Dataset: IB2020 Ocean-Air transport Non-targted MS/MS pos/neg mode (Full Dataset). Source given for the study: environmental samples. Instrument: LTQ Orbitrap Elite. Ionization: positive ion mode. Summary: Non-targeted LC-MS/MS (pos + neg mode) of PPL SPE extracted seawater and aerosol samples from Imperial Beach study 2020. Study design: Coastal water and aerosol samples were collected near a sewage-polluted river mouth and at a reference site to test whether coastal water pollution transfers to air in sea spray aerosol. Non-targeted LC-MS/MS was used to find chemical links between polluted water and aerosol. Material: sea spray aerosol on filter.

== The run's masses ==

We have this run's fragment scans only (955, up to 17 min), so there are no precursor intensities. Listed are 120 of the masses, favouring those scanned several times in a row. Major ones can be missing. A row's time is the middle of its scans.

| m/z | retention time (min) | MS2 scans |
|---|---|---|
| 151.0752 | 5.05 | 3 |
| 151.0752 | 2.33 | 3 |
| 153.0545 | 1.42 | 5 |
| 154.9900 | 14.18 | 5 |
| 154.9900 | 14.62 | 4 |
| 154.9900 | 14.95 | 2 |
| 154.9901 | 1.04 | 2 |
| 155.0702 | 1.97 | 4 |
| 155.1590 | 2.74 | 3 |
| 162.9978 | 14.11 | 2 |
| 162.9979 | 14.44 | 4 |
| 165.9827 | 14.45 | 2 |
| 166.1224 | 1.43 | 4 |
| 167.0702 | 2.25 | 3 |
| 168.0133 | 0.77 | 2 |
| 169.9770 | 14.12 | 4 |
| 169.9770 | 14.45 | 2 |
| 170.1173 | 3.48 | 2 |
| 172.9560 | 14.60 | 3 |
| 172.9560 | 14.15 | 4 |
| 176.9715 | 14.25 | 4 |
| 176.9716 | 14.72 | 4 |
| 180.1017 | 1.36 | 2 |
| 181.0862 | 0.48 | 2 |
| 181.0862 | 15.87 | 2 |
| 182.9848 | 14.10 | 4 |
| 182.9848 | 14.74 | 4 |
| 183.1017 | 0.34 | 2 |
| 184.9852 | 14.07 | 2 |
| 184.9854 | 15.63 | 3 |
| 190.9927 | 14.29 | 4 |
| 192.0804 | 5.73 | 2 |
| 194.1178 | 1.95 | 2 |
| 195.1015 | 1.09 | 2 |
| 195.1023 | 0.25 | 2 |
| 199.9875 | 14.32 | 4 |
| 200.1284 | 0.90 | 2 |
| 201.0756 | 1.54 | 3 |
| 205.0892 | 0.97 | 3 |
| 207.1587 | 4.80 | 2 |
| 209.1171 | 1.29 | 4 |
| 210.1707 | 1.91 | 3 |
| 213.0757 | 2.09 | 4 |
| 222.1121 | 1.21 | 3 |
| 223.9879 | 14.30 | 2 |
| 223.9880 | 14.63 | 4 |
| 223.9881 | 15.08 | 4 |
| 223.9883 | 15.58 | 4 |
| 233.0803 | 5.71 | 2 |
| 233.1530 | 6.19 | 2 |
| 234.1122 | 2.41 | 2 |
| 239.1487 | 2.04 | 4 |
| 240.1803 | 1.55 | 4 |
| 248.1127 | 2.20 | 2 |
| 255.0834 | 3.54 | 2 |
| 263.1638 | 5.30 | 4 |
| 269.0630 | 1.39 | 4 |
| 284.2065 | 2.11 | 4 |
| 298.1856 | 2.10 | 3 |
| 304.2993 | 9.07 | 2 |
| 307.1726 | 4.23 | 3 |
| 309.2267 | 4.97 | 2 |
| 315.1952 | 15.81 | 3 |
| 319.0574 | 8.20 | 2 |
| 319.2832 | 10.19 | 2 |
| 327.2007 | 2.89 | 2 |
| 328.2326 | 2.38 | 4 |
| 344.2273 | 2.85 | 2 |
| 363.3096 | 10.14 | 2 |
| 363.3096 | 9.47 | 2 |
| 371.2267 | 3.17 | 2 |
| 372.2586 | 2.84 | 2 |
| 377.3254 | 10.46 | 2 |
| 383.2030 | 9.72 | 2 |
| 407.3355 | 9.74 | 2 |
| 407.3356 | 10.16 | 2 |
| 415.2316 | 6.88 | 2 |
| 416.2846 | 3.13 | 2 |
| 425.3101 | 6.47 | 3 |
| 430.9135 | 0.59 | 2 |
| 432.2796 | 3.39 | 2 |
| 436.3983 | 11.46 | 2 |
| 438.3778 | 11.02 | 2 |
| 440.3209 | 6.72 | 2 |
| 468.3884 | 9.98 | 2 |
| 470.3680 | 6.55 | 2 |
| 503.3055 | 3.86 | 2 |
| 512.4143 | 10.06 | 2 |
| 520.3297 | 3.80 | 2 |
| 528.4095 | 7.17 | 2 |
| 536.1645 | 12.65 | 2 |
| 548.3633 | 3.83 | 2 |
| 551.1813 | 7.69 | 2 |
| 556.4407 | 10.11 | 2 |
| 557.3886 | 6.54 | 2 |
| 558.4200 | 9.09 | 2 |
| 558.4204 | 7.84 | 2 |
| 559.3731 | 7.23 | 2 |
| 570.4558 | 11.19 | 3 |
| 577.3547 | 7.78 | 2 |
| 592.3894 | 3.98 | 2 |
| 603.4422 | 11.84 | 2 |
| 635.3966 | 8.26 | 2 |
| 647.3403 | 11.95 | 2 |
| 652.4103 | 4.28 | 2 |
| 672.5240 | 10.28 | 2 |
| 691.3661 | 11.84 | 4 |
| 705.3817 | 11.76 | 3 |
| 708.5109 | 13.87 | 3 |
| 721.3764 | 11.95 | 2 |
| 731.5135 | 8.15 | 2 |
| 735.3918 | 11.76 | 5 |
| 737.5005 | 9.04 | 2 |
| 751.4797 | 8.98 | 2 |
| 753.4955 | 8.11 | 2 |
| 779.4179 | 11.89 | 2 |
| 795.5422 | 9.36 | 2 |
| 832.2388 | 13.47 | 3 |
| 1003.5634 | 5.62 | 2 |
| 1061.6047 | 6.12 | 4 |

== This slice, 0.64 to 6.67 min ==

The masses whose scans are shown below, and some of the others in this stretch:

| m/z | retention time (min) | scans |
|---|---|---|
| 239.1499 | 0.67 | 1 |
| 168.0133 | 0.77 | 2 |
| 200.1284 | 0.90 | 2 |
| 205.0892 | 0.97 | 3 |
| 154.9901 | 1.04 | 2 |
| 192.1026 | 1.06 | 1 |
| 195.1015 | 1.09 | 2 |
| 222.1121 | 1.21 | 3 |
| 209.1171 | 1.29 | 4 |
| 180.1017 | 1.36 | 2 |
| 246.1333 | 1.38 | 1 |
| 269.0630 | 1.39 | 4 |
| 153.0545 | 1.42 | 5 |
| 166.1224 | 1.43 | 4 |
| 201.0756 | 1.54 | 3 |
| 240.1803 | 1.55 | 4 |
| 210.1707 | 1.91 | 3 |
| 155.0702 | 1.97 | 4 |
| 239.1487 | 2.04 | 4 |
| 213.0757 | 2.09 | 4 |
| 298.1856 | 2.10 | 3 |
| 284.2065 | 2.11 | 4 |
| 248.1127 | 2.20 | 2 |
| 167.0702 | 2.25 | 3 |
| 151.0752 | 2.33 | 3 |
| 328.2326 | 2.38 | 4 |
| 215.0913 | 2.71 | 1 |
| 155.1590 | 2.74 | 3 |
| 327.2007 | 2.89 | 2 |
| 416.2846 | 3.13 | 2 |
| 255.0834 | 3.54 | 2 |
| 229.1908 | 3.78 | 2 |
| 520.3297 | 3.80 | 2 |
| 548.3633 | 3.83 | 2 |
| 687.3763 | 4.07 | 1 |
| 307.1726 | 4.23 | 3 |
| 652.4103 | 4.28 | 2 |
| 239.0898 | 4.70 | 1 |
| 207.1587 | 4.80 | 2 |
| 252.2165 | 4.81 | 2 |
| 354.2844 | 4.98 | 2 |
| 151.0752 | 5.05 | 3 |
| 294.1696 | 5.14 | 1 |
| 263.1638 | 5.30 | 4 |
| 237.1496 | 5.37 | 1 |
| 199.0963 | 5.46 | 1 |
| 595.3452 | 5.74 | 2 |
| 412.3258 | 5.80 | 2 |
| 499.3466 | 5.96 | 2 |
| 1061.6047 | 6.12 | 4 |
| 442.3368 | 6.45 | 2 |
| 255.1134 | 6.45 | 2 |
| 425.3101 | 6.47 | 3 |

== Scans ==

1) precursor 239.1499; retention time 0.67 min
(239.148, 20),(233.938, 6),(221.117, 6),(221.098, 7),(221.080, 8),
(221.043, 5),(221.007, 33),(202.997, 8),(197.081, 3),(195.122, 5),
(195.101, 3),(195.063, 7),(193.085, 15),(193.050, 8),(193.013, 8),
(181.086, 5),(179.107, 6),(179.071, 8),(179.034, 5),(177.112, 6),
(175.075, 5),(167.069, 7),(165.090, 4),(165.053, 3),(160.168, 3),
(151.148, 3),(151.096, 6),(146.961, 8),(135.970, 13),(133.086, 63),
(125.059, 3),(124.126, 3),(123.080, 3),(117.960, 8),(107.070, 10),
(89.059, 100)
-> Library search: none. No formula scored well. Small ions: 151.096 C6H15O4+, 133.086 C6H13O3+, 107.070 C4H11O3+, 89.059 C4H9O2+. Often a marker: 133.086 (polyethylene glycol unit), 89.059 (polyethylene glycol unit); isomers are possible.

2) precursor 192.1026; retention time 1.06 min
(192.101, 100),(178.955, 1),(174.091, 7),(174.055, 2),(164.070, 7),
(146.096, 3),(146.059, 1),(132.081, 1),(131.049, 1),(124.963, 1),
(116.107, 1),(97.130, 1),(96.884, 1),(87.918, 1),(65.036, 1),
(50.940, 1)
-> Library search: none. No formula scored well. Mass differences fit C2H4 to 164.070, C2H4O2 to 132.081. Small ions: 146.096 C10H12N+, 132.081 C9H10N+, 116.107 C6H14NO+.

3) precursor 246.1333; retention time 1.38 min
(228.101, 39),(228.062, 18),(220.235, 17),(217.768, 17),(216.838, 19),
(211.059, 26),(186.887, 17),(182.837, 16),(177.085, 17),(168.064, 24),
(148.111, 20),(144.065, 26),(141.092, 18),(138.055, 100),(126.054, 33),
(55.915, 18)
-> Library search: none. No formula scored well. Small ions: 144.065 C6H10NO3+.

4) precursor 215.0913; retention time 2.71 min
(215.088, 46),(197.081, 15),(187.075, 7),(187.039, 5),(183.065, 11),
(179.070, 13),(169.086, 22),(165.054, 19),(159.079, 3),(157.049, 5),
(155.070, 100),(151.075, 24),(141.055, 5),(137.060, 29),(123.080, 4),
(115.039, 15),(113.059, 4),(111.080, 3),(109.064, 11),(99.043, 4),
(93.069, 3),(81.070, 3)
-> C10H15O5+; most likely C10H14O5 as [M+H]+. No structure assigned. A better scan would help confirm this.
Peak assignments: 109.064: C7H9O+ | 113.059: C6H9O2+ | 115.039: C5H7O3+ | 137.060: C8H9O2+ | 141.055: C7H9O3+ | 151.075: C9H11O2+ | 155.070: C8H11O3+ | 157.049: C7H9O4+ | 165.054: C9H9O3+ | 169.086: C9H13O3+ | 179.070: C10H11O3+ | 183.065: C9H11O4+ | 197.081: C10H13O4+

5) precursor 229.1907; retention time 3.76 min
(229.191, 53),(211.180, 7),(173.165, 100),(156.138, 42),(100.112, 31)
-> [M+H]+ of C12H24N2O2, probably N-[6-(propanoylamino)hexyl]propanamide, CCC(=O)NCCCCCCNC(=O)CC. Likely class: Carboxylic acids and derivatives.
Peak assignments: 100.112: C6H14N+ | 156.138: C9H18NO+ from *CCCCCCNC(=O)CC | 173.165: C9H21N2O+ from *NCCCCCCNC(=O)CC | 211.180: C12H23N2O+ | 229.191: precursor
Candidates for C12H24N2O2 [M+H]+, with the chance of each: N-[6-(propanoylamino)hexyl]propanamide, CCC(=O)NCCCCCCNC(=O)CC 0.74 | not listed 0.26

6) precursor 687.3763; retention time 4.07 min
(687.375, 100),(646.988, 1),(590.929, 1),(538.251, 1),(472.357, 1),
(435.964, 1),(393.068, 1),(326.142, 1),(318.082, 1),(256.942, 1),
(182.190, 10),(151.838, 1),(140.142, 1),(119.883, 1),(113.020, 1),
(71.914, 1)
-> Ion formula probably C29H60NaO16+. This ion alone may not settle the call.

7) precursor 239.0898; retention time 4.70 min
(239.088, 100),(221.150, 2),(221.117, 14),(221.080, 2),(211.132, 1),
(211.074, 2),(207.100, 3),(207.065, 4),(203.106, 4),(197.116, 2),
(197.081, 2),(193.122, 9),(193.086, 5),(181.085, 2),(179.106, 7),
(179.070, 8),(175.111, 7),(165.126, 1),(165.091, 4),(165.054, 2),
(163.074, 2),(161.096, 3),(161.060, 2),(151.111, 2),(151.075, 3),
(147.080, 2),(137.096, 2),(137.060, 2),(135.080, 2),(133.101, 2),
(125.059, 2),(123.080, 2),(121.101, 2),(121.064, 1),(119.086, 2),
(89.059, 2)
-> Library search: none. No formula scored well. Mass differences fit H2O to 221.080, CH4O to 207.065, C2H4O2 to 179.070. Small ions: 165.091 C10H13O2+, 151.111 C10H15O+, 137.096 C9H13O+, 137.060 C8H9O2+, 135.080 C9H11O+, 133.101 C10H13+, 125.059 C7H9O2+, 123.080 C8H11O+, 121.101 C9H13+, 121.064 C8H9O+, 119.086 C9H11+, 89.059 C4H9O2+.

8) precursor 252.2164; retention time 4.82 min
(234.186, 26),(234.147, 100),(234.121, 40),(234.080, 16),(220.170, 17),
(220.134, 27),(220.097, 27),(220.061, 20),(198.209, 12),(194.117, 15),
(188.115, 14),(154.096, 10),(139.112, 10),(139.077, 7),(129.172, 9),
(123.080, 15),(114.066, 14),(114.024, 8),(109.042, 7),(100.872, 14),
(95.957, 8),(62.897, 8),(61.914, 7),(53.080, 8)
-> Composition C12H30NO4+; not identified further. A better scan would help confirm this.

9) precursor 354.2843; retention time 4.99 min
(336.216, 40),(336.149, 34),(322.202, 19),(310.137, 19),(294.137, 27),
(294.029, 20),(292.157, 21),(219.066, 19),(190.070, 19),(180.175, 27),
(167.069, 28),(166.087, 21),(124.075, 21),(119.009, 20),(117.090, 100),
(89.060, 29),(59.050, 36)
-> Composition C17H40NO6+; not identified further. A better scan would help confirm this.

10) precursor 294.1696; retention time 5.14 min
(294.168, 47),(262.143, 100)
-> Ion formula probably C16H24NO4+. This ion alone may not settle the call.
Peak assignments: 262.143: C15H20NO3+ | 294.168: precursor

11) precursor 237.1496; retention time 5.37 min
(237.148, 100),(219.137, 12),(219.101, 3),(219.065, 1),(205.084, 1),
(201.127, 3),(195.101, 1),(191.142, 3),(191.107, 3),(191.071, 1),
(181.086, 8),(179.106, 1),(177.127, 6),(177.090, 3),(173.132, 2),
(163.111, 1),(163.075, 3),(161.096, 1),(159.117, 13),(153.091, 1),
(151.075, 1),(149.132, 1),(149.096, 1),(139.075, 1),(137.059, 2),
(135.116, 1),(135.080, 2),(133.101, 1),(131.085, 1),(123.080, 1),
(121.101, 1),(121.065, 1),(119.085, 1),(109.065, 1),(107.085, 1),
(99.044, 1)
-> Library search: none. No formula scored well. Mass differences fit C2H6O to 191.107. Small ions: 173.132 C13H17+, 163.111 C11H15O+, 159.117 C12H15+, 153.091 C9H13O2+, 151.075 C9H11O2+, 149.132 C11H17+, 149.096 C10H13O+, 139.075 C8H11O2+, 135.116 C10H15+, 135.080 C9H11O+, 133.101 C10H13+, 131.085 C10H11+, 123.080 C8H11O+, 121.101 C9H13+, 121.065 C8H9O+, 119.085 C9H11+, 109.065 C7H9O+, 107.085 C8H11+, 99.044 C5H7O2+.

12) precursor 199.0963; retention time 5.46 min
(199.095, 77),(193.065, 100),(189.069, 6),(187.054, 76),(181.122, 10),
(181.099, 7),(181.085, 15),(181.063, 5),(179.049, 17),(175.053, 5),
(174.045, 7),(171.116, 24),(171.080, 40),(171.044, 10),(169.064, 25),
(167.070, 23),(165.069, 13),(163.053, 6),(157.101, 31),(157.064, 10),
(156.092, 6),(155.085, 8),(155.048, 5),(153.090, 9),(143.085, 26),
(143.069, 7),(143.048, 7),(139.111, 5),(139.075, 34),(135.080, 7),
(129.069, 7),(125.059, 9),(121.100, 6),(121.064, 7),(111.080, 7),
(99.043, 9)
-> Composition C10H15O4+; not identified further. A better scan would help confirm this.

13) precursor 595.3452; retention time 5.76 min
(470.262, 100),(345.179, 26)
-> Ion formula probably C31H48N4NaO6+.
Peak assignments: 345.179: C17H26N2NaO4+ | 470.262: C24H37N3NaO5+

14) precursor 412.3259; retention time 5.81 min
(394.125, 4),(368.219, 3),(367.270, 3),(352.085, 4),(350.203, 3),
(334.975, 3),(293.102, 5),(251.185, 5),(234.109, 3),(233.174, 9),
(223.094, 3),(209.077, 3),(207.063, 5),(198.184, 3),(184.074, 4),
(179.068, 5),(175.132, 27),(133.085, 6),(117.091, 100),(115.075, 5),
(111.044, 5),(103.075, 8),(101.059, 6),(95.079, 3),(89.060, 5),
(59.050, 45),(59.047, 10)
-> C20H46NO7+; most likely C20H42O7 as [M+NH4]+. No structure assigned.
Peak assignments: 59.050: C3H7O+ | 89.060: C4H9O2+ | 101.059: C5H9O2+ | 103.075: C5H11O2+ | 111.044: C6H7O2+ | 115.075: C6H11O2+ | 117.091: C6H13O2+ | 133.085: C6H13O3+ | 175.132: C9H19O3+ | 251.185: C12H27O5+
Candidates for C20H42O7 [M+NH4]+, with the chance of each: CCOC(C)COC(C)COC(C)COC(C)COC(C)COC(C)CO 0.34 | CCOCC(C)OCC(C)OCC(C)OCC(C)OCC(C)OCC(C)O 0.25 | not listed 0.41

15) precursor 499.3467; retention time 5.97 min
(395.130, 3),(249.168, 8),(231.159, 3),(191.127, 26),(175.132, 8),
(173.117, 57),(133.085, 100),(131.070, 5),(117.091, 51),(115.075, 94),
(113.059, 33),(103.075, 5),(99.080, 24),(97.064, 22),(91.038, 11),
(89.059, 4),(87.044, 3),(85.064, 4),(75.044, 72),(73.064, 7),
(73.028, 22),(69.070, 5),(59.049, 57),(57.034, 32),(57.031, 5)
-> C24H51O10+; most likely C24H50O10 as [M+H]+. No structure assigned.
Peak assignments: 57.034: C3H5O+ | 59.049: C3H7O+ | 69.070: C5H9+ | 73.028: C3H5O2+ | 73.064: C4H9O+ | 75.044: C3H7O2+ | 85.064: C5H9O+ | 89.059: C4H9O2+ | 91.038: C3H7O3+ | 97.064: C6H9O+ | 99.080: C6H11O+ | 103.075: C5H11O2+ | 113.059: C6H9O2+ | 115.075: C6H11O2+ | 117.091: C6H13O2+ | 131.070: C6H11O3+ | 133.085: C6H13O3+ | 173.117: C9H17O3+ | 175.132: C9H19O3+ | 191.127: C9H19O4+

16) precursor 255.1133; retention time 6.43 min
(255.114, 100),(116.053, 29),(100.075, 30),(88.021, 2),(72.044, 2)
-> [M+Na]+ of C10H20N2O2S; best candidate, uncertain: diethylcarbamothioyl N,N-diethylcarbamate, CCN(CC)C(=O)OC(=S)N(CC)CC.
Peak assignments: 72.044: C3H6NO+ | 88.021: C3H6NS+ | 100.075: C5H10NO+ | 116.053: C5H10NS+ | 255.114: precursor

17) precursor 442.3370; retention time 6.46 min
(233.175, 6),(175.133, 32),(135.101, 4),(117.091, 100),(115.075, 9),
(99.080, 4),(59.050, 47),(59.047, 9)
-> [M+NH4]+ of C21H44O8; best candidate, uncertain: PPG (7), CC(O)COC(C)COC(C)COC(C)COC(C)COC(C)COC(C)CO. Likely class: Organooxygen compounds.
Peak assignments: 59.050: C3H7O+ | 115.075: C6H11O2+ | 117.091: C6H13O2+ | 135.101: C6H15O3+ | 175.133: C9H19O3+
Candidates for C21H44O8 [M+NH4]+, with the chance of each: PPG (7), CC(O)COC(C)COC(C)COC(C)COC(C)COC(C)COC(C)CO 0.50 | CC(O)COCC(C)OCC(C)OCC(C)OCC(C)OCC(C)OCC(C)O 0.06 | not listed 0.44

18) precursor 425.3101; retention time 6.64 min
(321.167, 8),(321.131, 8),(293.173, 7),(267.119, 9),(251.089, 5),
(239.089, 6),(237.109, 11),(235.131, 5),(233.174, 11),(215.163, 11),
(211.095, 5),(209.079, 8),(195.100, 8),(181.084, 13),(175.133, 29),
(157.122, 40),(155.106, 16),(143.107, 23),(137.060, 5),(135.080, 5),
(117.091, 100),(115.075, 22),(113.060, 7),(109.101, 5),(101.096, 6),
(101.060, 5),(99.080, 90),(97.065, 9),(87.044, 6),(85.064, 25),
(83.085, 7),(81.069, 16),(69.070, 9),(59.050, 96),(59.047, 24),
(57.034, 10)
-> [M+H]+ of C21H44O8; a weak lead is PPG (7), CC(O)COC(C)COC(C)COC(C)COC(C)COC(C)COC(C)CO or something close to it. Likely class: Organooxygen compounds.
Peak assignments: 57.034: C3H5O+ | 59.050: C3H7O+ | 69.070: C5H9+ | 81.069: C6H9+ | 83.085: C6H11+ | 85.064: C5H9O+ | 87.044: C4H7O2+ | 97.065: C6H9O+ | 99.080: C6H11O+ | 101.060: C5H9O2+ | 101.096: C6H13O+ | 109.101: C8H13+ | 113.060: C6H9O2+ | 115.075: C6H11O2+ | 117.091: C6H13O2+ | 135.080: C9H11O+ | 137.060: C8H9O2+ | 143.107: C8H15O2+ | 155.106: C9H15O2+ | 157.122: C9H17O2+ | 175.133: C9H19O3+ | 211.095: C11H15O4+ | 215.163: C12H23O3+ | 233.174: C12H25O4+

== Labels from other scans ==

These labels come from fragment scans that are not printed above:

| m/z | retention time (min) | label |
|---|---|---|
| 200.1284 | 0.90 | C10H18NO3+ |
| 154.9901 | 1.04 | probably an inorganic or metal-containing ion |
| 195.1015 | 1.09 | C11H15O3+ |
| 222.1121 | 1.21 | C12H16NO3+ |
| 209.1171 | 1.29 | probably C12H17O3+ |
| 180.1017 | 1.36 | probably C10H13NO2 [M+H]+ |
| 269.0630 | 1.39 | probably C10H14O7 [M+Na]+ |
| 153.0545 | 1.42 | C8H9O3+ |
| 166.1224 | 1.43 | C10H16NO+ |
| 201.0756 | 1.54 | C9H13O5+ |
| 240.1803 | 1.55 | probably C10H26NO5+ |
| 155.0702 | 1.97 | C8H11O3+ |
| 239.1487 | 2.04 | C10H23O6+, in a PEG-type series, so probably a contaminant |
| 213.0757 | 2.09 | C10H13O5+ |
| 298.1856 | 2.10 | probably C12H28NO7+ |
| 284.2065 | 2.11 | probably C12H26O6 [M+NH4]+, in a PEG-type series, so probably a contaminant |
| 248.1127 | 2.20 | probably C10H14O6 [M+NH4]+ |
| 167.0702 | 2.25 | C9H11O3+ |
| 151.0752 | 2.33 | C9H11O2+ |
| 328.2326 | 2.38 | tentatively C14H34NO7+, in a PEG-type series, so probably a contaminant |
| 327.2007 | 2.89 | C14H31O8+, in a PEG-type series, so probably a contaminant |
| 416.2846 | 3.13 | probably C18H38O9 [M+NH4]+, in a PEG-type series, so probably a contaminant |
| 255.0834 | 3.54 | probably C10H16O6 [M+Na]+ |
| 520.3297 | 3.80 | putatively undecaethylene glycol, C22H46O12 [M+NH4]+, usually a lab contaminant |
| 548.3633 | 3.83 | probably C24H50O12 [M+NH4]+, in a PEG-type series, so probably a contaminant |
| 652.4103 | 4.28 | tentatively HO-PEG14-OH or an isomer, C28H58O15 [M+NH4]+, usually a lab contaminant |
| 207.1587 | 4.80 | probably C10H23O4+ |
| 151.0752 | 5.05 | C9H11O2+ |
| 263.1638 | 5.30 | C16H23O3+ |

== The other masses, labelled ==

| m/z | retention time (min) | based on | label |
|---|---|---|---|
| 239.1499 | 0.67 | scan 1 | unlabelled |
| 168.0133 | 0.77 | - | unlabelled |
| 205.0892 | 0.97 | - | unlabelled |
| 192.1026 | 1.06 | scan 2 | unlabelled |
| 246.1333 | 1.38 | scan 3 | unlabelled |
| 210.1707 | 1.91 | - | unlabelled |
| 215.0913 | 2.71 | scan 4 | probably C10H14O5 [M+H]+ |
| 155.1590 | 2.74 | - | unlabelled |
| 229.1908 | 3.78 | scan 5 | likely N-[6-(propanoylamino)hexyl]propanamide, C12H24N2O2 [M+H]+ |
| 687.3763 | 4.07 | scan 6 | tentatively C29H60NaO16+ |
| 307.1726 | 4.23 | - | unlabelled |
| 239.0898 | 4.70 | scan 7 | unlabelled |
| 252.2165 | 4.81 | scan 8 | probably C12H30NO4+ |
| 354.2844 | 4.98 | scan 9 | probably C17H40NO6+ |
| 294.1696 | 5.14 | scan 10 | tentatively C16H24NO4+ |
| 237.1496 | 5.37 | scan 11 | unlabelled |
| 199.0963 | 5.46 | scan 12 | probably C10H15O4+ |
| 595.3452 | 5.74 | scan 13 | tentatively C31H48N4NaO6+ |
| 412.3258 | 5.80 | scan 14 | probably C20H42O7 [M+NH4]+ |
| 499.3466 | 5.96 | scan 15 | probably C24H50O10 [M+H]+ |
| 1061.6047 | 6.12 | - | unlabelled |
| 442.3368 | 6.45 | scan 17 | tentatively PPG (7), C21H44O8 [M+NH4]+, usually a lab contaminant |
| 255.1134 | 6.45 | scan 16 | tentatively diethylcarbamothioyl N,N-diethylcarbamate, C10H20N2O2S [M+Na]+ |
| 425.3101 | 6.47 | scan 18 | tentatively PPG (7) or an isomer, C21H44O8 [M+H]+, usually a lab contaminant |